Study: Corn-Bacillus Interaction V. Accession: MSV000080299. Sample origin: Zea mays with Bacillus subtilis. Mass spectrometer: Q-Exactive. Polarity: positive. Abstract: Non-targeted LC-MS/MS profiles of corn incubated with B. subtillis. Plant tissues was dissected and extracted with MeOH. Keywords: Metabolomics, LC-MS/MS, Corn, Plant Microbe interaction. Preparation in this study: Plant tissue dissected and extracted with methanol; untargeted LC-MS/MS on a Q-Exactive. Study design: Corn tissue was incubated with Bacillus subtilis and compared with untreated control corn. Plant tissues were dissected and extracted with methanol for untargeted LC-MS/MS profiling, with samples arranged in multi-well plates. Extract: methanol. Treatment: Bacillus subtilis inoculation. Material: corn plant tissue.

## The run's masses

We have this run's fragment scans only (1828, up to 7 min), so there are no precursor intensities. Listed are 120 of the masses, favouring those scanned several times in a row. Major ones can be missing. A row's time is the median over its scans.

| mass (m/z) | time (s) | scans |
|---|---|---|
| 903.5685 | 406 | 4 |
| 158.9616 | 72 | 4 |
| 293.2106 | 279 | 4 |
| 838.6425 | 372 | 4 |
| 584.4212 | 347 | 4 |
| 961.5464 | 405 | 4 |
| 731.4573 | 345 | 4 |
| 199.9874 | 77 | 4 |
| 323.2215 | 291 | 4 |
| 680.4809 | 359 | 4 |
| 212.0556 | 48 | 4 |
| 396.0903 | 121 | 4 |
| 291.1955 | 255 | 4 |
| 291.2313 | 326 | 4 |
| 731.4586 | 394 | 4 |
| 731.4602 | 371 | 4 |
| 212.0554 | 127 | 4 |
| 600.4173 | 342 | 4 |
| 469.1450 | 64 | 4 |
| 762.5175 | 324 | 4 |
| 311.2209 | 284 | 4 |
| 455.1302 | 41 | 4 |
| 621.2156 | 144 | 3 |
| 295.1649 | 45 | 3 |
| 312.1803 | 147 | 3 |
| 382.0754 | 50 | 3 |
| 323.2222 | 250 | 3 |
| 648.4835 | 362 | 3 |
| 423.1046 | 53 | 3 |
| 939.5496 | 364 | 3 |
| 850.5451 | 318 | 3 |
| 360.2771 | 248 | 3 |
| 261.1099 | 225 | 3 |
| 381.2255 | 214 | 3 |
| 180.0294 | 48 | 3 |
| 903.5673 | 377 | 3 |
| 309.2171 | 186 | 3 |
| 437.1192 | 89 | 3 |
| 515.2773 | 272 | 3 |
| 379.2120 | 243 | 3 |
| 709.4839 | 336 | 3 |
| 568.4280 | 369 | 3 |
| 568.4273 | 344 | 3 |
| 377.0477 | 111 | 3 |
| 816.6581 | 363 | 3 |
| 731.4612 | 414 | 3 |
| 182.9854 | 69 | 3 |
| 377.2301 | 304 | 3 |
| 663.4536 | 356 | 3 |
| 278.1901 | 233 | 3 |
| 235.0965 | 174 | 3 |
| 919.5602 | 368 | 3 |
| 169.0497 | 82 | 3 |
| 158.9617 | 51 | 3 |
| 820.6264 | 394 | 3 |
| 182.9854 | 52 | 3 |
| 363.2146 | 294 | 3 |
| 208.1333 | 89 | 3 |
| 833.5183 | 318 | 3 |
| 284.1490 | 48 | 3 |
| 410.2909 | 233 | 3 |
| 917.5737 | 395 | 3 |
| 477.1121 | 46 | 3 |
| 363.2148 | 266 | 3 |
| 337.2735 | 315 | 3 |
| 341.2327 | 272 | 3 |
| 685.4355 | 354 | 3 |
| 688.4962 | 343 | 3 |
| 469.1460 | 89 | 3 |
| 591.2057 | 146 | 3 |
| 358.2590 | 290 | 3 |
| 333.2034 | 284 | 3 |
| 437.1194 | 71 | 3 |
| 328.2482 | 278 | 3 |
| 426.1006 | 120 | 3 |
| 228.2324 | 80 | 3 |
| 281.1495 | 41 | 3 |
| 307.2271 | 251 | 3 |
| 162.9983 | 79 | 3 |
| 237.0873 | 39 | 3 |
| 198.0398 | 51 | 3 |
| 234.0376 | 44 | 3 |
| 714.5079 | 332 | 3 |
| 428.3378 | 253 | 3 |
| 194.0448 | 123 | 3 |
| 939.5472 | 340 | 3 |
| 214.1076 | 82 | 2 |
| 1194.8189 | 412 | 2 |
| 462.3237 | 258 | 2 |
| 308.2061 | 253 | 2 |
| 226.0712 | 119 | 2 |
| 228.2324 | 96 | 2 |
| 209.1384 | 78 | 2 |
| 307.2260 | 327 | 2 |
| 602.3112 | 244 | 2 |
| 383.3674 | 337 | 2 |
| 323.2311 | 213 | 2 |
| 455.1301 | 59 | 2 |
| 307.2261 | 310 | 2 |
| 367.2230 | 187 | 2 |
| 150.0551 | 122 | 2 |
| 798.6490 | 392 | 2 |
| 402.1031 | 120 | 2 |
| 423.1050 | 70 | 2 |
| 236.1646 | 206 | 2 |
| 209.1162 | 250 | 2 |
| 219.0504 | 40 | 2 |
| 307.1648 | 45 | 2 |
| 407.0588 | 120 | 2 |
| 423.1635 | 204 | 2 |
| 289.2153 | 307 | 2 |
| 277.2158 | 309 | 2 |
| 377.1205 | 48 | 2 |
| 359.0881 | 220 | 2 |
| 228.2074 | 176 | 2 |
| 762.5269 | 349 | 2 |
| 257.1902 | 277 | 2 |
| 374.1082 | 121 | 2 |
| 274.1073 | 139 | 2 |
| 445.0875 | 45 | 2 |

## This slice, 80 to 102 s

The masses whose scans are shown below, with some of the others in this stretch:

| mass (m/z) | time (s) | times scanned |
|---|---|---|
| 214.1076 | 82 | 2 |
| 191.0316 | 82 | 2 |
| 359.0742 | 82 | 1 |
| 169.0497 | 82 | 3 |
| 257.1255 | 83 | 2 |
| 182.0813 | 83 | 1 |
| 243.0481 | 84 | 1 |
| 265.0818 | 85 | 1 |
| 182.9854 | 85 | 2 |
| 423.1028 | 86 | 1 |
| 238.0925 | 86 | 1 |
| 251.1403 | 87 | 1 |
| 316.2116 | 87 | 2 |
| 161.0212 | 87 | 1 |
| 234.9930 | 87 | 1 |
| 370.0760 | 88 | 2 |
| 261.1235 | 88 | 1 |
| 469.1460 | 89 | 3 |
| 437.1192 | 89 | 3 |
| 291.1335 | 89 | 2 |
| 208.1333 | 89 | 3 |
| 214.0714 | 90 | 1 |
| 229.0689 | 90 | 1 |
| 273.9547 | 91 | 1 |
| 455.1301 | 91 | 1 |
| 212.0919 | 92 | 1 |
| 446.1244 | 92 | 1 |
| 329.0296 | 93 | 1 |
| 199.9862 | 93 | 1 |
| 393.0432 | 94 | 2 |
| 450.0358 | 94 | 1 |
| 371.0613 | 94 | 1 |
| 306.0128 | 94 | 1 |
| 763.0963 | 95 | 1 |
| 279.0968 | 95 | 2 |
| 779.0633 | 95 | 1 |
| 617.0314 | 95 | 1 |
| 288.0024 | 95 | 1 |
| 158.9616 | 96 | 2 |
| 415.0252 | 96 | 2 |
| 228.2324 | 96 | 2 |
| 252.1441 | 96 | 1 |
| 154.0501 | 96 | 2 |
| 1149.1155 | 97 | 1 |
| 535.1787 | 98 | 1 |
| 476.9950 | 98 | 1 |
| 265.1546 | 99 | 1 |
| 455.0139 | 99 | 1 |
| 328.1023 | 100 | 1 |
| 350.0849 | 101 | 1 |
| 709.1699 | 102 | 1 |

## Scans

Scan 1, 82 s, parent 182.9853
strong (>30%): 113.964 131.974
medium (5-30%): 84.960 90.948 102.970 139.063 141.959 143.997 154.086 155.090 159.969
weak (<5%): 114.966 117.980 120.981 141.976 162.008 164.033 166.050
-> Reads as inorganic or metal-containing ion. (p = 0.80)

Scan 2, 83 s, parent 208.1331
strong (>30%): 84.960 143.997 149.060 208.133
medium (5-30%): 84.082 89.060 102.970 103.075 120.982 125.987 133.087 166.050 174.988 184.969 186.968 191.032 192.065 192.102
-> Ion formula probably C12H18NO2+. Some main peaks are unassigned, so the spectrum may be mixed.

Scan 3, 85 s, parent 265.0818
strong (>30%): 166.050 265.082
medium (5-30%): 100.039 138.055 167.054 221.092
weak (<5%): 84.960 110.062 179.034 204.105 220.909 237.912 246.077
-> Ion formula probably C12H13N2O5+. (p = 0.51).
Assigned peaks:
- 100.039: C4H6NO2+
- 138.055: C7H8NO2+
- 166.050: C8H8NO3+ loss of C4H5NO2
- 221.092: C11H13N2O3+ loss of CO2
- 265.082: C12H13N2O5+ precursor

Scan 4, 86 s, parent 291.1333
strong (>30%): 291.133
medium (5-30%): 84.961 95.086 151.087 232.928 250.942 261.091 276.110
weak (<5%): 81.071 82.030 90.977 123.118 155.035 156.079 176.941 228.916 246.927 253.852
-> Ion formula probably C13H20N2NaO4+. This spectrum alone may not be enough to confirm it.

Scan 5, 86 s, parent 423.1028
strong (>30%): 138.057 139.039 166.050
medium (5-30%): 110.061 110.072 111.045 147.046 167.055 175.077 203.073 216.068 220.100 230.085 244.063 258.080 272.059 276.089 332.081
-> [2M+H]+ of C9H9NO5; best candidate, uncertain: DIMBOA, COc1ccc2c(c1)OC(O)C(=O)N2O. This ion alone may not settle the call. (p = 0.53).
Assigned peaks:
- 110.061: C6H8NO+
- 111.045: C6H7O2+
- 139.039: C7H7O3+
- 166.050: C8H8NO3+
- 203.073: C15H9N+•
- 220.100: C15H12N2+•
- 230.085: C16H10N2+•
- 276.089: C17H12N2O2+•

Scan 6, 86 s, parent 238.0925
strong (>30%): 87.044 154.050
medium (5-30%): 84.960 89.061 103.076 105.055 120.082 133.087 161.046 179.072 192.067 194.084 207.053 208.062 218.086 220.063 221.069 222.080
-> Ion formula C8H16NO7+; adduct and structure open. This scan alone may not settle the call. (p = 0.98).
Assigned peaks:
- 87.044: C4H7O2+
- 89.061: C4H9O2+
- 105.055: C4H9O3+
- 154.050: C7H8NO3+

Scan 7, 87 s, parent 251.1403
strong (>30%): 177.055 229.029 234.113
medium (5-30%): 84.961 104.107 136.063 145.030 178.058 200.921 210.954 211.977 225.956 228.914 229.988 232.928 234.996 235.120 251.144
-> Ion C13H19N2O3+, likely [M+H]+ of C13H18N2O3; structure open. Some main peaks are unassigned, so the spectrum may be mixed.

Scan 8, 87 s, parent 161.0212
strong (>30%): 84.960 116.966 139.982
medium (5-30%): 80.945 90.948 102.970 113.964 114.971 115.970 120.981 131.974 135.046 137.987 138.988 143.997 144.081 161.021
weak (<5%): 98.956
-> Reads as inorganic or metal-containing ion. (p = 0.80)

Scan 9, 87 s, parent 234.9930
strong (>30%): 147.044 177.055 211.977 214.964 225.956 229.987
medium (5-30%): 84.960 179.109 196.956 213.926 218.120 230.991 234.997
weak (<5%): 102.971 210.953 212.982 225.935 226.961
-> Reads as inorganic or metal-containing ion. (p = 0.80)

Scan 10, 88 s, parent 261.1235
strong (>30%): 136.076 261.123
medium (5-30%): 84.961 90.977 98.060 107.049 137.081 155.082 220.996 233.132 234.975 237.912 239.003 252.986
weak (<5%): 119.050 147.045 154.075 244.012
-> Likely cyclo(tyrosyl-prolyl), O=C1NC(Cc2ccc(O)cc2)C(=O)N2CCCC12 or a close isomer (C14H16N2O3, [M+H]+). (p = 0.75). Likely class: Carboxylic acids and derivatives. This scan alone may not settle the call.
Assigned peaks:
- 98.060: C5H8NO+
- 107.049: C7H7O+
- 136.076: C8H10NO+
- 155.082: C7H11N2O2+
- 261.123: C14H17N2O3+ precursor

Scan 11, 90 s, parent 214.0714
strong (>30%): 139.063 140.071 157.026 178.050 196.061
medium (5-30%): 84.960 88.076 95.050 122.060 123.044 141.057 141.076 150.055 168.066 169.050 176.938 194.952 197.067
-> Ion C9H12NO5+, likely [M+H]+ of C9H11NO5; structure open. (p = 0.96).
Assigned peaks:
- 95.050: C6H7O+
- 122.060: C7H8NO+ loss of C2H4O4
- 123.044: C7H7O2+ loss of C2H5NO3
- 139.063: C7H9NO2+•
- 140.071: C7H10NO2+ loss of C2H2O3
- 150.055: C8H8NO2+ loss of CH2O2 + H2O
- 168.066: C8H10NO3+ loss of CH2O2
- 169.050: C8H9O4+ loss of CH3NO
- 178.050: C9H8NO3+ loss of 2 H2O
- 196.061: C9H10NO4+ loss of H2O

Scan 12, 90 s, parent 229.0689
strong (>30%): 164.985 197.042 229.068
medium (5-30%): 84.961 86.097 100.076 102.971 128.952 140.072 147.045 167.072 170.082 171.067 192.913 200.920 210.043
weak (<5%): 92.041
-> Losses from the precursor: CH4O to 197.042. Formula: undetermined. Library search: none.

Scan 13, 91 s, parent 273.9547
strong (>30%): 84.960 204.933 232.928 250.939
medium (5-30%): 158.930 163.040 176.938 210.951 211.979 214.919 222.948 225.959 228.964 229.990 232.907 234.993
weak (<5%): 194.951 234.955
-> Reads as inorganic or metal-containing ion. (p = 0.80)

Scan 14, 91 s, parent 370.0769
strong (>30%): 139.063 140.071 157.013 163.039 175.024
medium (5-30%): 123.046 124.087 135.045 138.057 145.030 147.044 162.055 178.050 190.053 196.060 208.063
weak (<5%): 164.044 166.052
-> Ion C15H16NO10+, likely [M+H]+ of C15H15NO10; structure open. (p = 0.76).
Assigned peaks:
- 139.063: C7H9NO2+•
- 140.071: C7H10NO2+
- 147.044: C9H7O2+
- 157.013: C6H5O5+
- 162.055: C9H8NO2+
- 163.039: C9H7O3+
- 175.024: C6H7O6+
- 178.050: C9H8NO3+
- 196.060: C9H10NO4+

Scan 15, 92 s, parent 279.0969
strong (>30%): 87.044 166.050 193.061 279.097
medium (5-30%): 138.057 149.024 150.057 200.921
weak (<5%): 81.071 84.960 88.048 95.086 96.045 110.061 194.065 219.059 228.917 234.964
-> By mass alone: 87.044 C4H7O2+. Ranked ion formulas (unconfirmed): C13H15N2O5+ 0.27. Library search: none.

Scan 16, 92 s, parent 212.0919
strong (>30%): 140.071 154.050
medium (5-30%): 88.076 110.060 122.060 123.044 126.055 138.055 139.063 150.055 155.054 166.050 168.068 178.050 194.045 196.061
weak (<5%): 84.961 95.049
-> Ion formula C10H14NO4+; adduct and structure open. (p = 0.99).
Assigned peaks:
- 88.076: C4H10NO+
- 95.049: C6H7O+
- 110.060: C6H8NO+
- 122.060: C7H8NO+ loss of C3H6O3
- 123.044: C7H7O2+ loss of C3H7NO2
- 126.055: C6H8NO2+ loss of C4H6O2
- 138.055: C7H8NO2+ loss of C3H6O2
- 139.063: C7H9NO2+•
- 140.071: C7H10NO2+ loss of C3H4O2
- 150.055: C8H8NO2+ loss of C2H6O2
- 154.050: C7H8NO3+ loss of C3H6O
- 166.050: C8H8NO3+ loss of C2H6O
- 178.050: C9H8NO3+
- 196.061: C9H10NO4+ loss of CH4

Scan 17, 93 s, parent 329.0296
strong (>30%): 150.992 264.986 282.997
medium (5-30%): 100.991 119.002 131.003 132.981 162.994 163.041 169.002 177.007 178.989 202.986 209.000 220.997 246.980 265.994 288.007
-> Reads as calcium adduct ion (CaC10H13N2O8+). (p = 0.66)

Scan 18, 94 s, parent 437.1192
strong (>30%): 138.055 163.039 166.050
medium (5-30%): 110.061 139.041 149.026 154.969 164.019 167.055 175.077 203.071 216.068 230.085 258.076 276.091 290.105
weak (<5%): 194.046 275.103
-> Ranked ion formulas (unconfirmed): C19H21N2O10+ 0.57. Top candidate: [M+H]+ of C19H20N2O10. If C19H21N2O10+: peaks explained: 275.103 C14H15N2O4+, 258.076 C14H12NO4+, 203.071 C12H11O3+, 166.050 C8H8NO3+, 164.019 C4H6NO6+, 163.039 C9H7O3+, 138.055 C7H8NO2+, 110.061 C6H8NO+. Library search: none.

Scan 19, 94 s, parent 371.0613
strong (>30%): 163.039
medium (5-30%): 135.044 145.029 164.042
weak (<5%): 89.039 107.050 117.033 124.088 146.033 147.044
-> Ion C15H15O11+, likely [M+H]+ of C15H14O11; structure open. (p = 0.98).
Assigned peaks:
- 89.039: C7H5+
- 117.033: C8H5O+
- 135.044: C8H7O2+
- 145.029: C9H5O2+
- 147.044: C9H7O2+
- 163.039: C9H7O3+
Candidates for C15H14O11 [M+H]+, with the chance of each:
- 2-O-Caffeoylhydroxycitric acid, O=C(O)CC(O)(C(=O)O)C(OC(=O)C=Cc1ccc(O)c(O)c1)C(=O)O: 17%
- something else: 83%

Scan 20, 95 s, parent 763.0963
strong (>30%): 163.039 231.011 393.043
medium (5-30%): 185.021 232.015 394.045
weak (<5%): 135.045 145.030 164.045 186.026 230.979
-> Comes out with scan 19, and together they fit one molecule, C15H14O11, as [M+H]+ there and [2M+Na]+ here. The ion is then C30H28NaO22+.
Assigned peaks:
- 163.039: C9H7O3+
- 185.021: C9H6NaO3+
- 231.011: C6H8NaO8+
- 393.043: C15H14NaO11+

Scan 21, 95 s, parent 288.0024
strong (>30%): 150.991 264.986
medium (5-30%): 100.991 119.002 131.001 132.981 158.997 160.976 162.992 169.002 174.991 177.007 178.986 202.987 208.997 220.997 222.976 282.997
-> Reads as calcium adduct ion (CaC9H9N2O5Na+). (p = 0.73)

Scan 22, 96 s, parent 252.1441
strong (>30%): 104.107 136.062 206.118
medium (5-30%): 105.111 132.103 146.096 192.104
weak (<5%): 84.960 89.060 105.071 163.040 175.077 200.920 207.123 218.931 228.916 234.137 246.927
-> By mass alone: 104.107 C5H14NO+. Possible markers: 104.107 (choline). Formula: undetermined. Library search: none.

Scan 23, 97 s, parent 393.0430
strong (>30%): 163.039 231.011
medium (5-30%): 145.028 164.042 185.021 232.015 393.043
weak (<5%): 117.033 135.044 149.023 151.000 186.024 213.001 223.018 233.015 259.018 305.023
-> Comes out with scan 19, and together they fit one molecule, C15H14O11, as [M+H]+ there and [M+Na]+ here. [M+Na]+ of C15H14O11; best candidate, uncertain: 2-O-Caffeoylhydroxycitric acid, O=C(O)CC(O)(C(=O)O)C(OC(=O)C=Cc1ccc(O)c(O)c1)C(=O)O. (p = 0.59).
Assigned peaks:
- 135.044: C8H7O2+
- 145.028: C9H5O2+
- 163.039: C9H7O3+
- 185.021: C9H6NaO3+
- 231.011: C6H8NaO8+
- 393.043: C15H14NaO11+ precursor
Candidates for C15H14O11 [M+Na]+, with the chance of each:
- 2-O-Caffeoylhydroxycitric acid, O=C(O)CC(O)(C(=O)O)C(OC(=O)C=Cc1ccc(O)c(O)c1)C(=O)O: 59%
- something else: 41%

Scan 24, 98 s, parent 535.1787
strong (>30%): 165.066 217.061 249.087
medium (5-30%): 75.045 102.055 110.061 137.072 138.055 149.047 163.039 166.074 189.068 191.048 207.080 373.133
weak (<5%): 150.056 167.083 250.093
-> By mass alone: 102.055 C4H8NO2+, 75.045 C3H7O2+. Formula: undetermined. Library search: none.

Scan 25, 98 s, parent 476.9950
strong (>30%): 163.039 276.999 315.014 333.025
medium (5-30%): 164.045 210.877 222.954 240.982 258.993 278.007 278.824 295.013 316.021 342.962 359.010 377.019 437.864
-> [M+Na]+ of C18H15ClN2O6S2; best candidate, uncertain: Sitaxsentan, Cc1cc2c(cc1CC(=O)c1sccc1S(=O)(=O)Nc1onc(C)c1Cl)OCO2. (p = 0.55).
Assigned peaks:
- 163.039: C9H7O3+
Candidates for C18H15ClN2O6S2 [M+Na]+, with the chance of each:
- Sitaxsentan, Cc1cc2c(cc1CC(=O)c1sccc1S(=O)(=O)Nc1onc(C)c1Cl)OCO2: 55%
- something else: 45%

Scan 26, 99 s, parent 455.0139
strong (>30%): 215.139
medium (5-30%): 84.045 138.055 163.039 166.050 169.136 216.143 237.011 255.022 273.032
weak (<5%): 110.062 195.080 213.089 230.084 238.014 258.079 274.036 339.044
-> Elutes with scan 25, and the two masses fit one molecule, C18H15ClN2O6S2, as [M+Na]+ there and [M+H]+ here. Going by this scan only: By mass alone: 138.055 C7H8NO2+, 84.045 C4H6NO+. Formula: undetermined. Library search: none.

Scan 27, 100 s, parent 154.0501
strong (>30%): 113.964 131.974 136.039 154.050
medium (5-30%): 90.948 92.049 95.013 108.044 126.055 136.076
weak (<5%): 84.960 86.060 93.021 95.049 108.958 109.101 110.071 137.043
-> Ion C7H8NO3+, likely [M+H]+ of C7H7NO3; structure open. Some main peaks are unassigned, so the spectrum may be mixed.

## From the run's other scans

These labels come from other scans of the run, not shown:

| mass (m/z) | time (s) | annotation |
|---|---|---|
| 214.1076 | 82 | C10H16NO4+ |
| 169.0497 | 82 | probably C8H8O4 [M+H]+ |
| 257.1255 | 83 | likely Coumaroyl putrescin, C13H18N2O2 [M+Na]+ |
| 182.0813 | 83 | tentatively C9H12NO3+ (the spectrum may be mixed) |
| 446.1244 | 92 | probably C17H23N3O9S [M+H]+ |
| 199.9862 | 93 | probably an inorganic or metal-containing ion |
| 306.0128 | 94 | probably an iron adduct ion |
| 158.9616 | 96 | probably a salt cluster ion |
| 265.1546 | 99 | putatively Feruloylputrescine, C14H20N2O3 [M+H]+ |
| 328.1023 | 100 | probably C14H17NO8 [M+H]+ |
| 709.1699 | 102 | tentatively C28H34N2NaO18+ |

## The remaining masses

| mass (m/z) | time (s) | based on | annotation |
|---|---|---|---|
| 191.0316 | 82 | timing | probably [M+Na]+ of the molecule that gives 169.0497 (C8H8O4) |
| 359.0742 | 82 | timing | probably [2M+Na]+ of the molecule that gives 169.0497 (C8H8O4) |
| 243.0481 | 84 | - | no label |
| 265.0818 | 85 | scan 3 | tentatively C12H13N2O5+ |
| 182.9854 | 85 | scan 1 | probably an inorganic or metal-containing ion |
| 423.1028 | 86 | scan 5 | tentatively DIMBOA, C9H9NO5 [2M+H]+ |
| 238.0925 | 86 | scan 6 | probably C8H16NO7+ |
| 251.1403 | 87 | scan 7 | probably C13H18N2O3 [M+H]+ (the spectrum may be mixed) |
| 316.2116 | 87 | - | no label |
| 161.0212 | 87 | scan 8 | probably an inorganic or metal-containing ion |
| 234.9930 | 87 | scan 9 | probably an inorganic or metal-containing ion |
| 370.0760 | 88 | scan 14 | probably C15H15NO10 [M+H]+ |
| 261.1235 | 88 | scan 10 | likely cyclo(tyrosyl-prolyl) or an isomer, C14H16N2O3 [M+H]+ |
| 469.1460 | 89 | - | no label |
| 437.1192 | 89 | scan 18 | no label |
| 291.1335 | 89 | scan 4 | tentatively C13H20N2NaO4+ |
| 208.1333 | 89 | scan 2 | tentatively C12H18NO2+ (the spectrum may be mixed) |
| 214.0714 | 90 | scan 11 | probably C9H11NO5 [M+H]+ |
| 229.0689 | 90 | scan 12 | no label |
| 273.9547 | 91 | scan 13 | probably an inorganic or metal-containing ion |
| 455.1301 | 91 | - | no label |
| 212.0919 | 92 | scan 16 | C10H14NO4+ |
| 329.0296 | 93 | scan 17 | probably a calcium adduct ion |
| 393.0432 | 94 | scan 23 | tentatively 2-O-Caffeoylhydroxycitric acid, C15H14O11 [M+Na]+ |
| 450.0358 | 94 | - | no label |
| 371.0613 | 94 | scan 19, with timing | probably [M+H]+ of the molecule that gives 393.0432 (tentatively 2-O-Caffeoylhydroxycitric acid) |
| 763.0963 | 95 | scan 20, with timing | probably [2M+Na]+ of the molecule that gives 393.0432 (tentatively 2-O-Caffeoylhydroxycitric acid) |
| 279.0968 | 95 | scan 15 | no label |
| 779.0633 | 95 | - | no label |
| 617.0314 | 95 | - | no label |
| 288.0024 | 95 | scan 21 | probably a calcium adduct ion |
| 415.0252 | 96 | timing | probably [M+2Na-H]+ of the molecule that gives 393.0432 (tentatively 2-O-Caffeoylhydroxycitric acid) |
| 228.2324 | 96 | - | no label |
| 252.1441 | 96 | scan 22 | no label |
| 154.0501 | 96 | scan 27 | probably C7H7NO3 [M+H]+ (the spectrum may be mixed) |
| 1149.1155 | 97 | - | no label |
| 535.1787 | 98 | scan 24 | no label |
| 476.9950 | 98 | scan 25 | tentatively Sitaxsentan, C18H15ClN2O6S2 [M+Na]+ |
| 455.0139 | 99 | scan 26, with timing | probably [M+H]+ of the molecule that gives 476.9950 (tentatively Sitaxsentan) |
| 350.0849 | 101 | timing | probably [M+Na]+ of the molecule that gives 328.1023 (C14H17NO8) |

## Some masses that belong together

- At 82 s, 3 masses probably come from one molecule, C8H8O4: 169.0497 [M+H]+, 191.0316 [M+Na]+ and 359.0742 [2M+Na]+.
- At 94 s, 4 masses probably come from one molecule, tentatively 2-O-Caffeoylhydroxycitric acid (C15H14O11): 393.0432 [M+Na]+, 371.0613 [M+H]+, 415.0252 [M+2Na-H]+ and 763.0963 [2M+Na]+.
- At 98 s, 2 masses probably come from one molecule, tentatively Sitaxsentan (C18H15ClN2O6S2): 476.9950 [M+Na]+ and 455.0139 [M+H]+.
- At 100 s, 2 masses probably come from one molecule, C14H17NO8: 328.1023 [M+H]+ and 350.0849 [M+Na]+.